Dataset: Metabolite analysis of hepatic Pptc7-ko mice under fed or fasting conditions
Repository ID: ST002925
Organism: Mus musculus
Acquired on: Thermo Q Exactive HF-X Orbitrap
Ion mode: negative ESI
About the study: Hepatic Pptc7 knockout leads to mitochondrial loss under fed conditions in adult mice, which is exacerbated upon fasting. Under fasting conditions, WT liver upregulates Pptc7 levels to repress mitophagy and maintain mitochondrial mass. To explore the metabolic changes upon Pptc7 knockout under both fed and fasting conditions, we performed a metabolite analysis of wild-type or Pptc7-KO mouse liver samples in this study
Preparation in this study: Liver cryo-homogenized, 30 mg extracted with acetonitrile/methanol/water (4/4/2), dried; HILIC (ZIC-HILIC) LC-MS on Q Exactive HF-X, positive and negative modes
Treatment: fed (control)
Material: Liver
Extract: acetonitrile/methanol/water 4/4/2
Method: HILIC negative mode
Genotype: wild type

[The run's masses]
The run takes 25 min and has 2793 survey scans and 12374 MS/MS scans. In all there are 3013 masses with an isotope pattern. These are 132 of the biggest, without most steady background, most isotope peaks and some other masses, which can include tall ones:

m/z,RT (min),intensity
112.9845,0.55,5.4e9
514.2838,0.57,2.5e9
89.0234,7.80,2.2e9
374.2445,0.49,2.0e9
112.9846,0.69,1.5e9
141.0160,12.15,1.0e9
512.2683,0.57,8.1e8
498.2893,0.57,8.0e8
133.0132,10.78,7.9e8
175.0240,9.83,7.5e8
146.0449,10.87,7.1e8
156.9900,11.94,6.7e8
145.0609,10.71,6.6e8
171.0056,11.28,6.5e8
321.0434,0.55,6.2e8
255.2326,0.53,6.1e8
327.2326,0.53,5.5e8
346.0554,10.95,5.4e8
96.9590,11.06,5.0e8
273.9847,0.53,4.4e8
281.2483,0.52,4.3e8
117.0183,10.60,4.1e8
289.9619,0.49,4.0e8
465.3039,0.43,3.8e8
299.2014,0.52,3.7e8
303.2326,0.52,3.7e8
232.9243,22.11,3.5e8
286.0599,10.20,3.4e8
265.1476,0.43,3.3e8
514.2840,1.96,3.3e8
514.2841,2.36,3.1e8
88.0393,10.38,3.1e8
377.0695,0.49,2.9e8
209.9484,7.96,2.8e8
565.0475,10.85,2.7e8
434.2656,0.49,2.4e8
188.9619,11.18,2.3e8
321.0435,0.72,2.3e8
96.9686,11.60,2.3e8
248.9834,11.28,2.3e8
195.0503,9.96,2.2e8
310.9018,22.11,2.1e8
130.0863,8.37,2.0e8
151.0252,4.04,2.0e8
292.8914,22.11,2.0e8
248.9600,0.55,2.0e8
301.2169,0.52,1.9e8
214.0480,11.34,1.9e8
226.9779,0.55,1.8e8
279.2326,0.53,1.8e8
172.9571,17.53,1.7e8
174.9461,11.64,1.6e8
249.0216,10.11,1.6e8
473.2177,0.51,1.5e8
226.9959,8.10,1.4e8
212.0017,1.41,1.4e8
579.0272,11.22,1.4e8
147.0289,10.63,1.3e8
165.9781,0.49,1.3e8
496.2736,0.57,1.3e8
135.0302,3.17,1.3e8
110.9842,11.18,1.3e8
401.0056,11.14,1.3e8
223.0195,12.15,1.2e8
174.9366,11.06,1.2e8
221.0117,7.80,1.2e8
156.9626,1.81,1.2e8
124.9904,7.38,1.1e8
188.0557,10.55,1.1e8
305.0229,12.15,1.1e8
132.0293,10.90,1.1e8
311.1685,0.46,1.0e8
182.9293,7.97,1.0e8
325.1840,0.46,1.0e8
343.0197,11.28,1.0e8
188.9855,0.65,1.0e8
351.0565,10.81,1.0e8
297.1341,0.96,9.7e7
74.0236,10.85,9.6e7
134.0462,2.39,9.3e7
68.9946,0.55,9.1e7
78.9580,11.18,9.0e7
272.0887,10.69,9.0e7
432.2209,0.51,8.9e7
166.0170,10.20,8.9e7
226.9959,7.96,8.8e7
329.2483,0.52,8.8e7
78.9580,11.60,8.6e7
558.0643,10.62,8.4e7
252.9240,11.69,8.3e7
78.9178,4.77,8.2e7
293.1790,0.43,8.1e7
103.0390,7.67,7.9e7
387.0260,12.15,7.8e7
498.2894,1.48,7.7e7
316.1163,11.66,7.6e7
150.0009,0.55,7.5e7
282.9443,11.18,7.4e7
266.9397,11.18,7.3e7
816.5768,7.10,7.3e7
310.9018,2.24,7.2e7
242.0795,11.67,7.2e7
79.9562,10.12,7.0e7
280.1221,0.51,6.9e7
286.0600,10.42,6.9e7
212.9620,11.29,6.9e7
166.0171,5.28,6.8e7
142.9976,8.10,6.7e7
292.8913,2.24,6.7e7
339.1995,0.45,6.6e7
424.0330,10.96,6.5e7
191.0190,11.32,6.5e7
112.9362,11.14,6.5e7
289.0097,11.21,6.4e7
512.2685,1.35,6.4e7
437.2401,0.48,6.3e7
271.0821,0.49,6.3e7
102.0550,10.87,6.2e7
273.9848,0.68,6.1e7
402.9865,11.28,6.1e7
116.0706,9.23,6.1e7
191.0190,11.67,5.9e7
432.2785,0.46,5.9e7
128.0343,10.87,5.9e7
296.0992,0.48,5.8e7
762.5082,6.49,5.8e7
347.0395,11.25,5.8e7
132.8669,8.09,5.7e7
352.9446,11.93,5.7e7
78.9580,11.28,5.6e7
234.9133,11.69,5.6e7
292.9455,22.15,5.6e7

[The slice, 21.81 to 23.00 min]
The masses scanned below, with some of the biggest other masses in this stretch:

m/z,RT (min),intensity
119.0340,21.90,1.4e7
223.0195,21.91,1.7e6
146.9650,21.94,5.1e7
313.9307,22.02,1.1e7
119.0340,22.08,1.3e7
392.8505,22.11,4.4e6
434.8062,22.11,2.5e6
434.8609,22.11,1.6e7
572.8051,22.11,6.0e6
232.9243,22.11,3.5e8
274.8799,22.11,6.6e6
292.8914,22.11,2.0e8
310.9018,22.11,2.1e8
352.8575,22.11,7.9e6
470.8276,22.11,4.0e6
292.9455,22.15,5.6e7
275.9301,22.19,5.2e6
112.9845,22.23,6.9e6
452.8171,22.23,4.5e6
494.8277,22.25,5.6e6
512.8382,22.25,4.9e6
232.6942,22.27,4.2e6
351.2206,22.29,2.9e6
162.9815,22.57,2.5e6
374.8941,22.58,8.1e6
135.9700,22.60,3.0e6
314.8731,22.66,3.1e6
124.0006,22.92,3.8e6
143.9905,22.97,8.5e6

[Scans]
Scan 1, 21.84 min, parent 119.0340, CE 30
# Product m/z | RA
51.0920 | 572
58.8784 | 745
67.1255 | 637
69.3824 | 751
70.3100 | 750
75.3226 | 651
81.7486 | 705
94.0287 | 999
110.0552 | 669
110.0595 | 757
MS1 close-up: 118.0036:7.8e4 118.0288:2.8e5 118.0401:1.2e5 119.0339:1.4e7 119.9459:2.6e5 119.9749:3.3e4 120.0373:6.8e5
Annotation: Tentative composition C4H7O4-. Another ion of the same compound would help confirm this. Some main peaks are unassigned, so the spectrum may be mixed.

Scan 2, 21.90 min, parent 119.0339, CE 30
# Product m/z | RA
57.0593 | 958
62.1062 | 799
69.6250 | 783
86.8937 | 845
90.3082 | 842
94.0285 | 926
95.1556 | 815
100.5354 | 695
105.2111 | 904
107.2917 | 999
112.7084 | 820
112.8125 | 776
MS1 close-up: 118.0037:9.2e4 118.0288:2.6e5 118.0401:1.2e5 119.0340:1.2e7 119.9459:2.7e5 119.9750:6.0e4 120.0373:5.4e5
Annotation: Tentative composition C4H7O4-. Another ion of the same compound would help confirm this. Some main peaks are unassigned, so the spectrum may be mixed.

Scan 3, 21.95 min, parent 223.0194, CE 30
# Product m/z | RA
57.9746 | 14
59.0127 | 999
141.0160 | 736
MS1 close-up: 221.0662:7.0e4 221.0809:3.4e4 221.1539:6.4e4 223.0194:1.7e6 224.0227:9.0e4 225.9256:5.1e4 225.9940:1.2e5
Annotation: Likely salt cluster ion: C6H9O6Na2-. This scan alone may not settle the call.

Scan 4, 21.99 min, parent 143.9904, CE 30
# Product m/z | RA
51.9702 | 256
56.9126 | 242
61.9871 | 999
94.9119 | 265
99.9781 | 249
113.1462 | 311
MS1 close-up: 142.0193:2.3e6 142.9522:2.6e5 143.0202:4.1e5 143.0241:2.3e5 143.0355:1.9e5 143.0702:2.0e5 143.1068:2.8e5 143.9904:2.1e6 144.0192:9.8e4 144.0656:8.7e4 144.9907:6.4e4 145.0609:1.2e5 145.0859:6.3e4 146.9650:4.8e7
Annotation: Likely inorganic or metal-containing ion.

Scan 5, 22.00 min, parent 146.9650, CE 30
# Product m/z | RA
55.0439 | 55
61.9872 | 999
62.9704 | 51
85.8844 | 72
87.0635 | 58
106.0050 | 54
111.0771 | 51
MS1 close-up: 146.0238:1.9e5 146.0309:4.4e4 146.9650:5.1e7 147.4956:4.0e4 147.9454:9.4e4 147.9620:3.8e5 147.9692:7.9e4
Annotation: Likely inorganic or metal-containing ion.

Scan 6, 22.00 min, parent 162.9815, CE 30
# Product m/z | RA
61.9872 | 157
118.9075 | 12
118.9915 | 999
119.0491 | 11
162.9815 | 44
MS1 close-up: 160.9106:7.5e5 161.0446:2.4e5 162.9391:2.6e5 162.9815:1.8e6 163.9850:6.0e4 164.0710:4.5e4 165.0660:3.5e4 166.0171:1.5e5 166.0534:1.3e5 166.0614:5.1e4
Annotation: Tentative composition C3F5O2-.
Peaks:
- 118.9915 C2F5- loss of CO2
- 162.9815 C3F5O2- (precursor)

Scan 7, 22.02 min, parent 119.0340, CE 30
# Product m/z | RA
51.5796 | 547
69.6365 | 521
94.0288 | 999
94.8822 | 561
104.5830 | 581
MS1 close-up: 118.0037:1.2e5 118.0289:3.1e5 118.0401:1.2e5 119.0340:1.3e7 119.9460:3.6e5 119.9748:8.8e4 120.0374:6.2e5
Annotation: Tentative composition C4H7O4-. Another ion of the same compound would help confirm this. Some main peaks are unassigned, so the spectrum may be mixed.

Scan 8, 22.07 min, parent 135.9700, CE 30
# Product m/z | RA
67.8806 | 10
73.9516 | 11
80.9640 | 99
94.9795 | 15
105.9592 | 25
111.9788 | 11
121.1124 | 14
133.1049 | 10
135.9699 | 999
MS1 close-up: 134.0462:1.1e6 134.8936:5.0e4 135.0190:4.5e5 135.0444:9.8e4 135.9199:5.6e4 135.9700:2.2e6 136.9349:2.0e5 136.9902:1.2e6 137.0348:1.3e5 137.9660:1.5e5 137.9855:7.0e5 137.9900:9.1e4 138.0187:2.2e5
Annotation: Likely formula C2H3NO4S ([M-H]-, ion C2H2NO4S-). This scan alone may not settle the call.
Peaks:
- 80.9640 HO3S- loss of C2HNO
- 105.9592 CNO3S- loss of CH2O
- 135.9699 C2H2NO4S- (precursor)

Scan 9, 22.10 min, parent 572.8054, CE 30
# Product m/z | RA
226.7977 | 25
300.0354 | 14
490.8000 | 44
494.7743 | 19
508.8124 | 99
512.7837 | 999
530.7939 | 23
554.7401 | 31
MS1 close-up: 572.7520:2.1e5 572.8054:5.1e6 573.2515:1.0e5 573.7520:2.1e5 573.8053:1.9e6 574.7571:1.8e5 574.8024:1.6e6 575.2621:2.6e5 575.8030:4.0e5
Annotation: Likely inorganic or metal-containing ion.

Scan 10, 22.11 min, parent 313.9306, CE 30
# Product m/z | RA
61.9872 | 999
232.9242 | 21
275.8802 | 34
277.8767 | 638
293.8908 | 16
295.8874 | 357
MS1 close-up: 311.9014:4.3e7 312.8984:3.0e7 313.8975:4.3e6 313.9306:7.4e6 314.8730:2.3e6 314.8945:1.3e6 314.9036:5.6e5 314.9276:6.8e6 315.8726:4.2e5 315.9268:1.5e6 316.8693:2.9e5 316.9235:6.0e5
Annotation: Likely inorganic or metal-containing ion.

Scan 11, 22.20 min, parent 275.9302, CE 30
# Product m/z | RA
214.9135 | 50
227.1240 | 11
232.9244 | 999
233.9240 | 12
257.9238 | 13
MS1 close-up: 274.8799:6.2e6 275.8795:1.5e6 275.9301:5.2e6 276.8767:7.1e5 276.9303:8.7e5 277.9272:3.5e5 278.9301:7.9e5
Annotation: Formula candidates: C3H4NO10P2- 0.09. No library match.

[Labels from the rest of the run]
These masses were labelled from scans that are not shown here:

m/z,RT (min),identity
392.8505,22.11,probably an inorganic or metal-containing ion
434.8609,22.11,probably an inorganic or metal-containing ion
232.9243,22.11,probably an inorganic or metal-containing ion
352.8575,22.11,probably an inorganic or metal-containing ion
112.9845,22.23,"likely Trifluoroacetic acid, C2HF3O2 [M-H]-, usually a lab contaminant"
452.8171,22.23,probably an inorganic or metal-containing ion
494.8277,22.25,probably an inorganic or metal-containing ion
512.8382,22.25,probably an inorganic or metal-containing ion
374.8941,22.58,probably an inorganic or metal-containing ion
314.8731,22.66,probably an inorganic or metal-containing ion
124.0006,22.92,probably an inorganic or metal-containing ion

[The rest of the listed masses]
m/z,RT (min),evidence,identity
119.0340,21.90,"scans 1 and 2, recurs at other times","tentatively C4H7O4- (the spectrum may be mixed) (perhaps background, or a peak's tail)"
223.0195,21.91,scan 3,probably a salt cluster ion
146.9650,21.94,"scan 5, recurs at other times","probably an inorganic or metal-containing ion (perhaps background, or a peak's tail)"
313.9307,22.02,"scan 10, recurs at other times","probably an inorganic or metal-containing ion (perhaps background, or a peak's tail)"
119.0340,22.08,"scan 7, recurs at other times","tentatively C4H7O4- (the spectrum may be mixed) (perhaps background, or a peak's tail)"
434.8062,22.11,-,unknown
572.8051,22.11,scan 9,probably an inorganic or metal-containing ion
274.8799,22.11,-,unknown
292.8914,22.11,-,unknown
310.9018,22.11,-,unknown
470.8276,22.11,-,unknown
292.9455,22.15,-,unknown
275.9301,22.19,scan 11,unknown
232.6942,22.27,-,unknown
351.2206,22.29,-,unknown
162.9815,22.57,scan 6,tentatively C3F5O2-
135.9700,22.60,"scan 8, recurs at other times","probably C2H3NO4S [M-H]- (perhaps background, or a peak's tail)"
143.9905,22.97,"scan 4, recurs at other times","probably an inorganic or metal-containing ion (perhaps background, or a peak's tail)"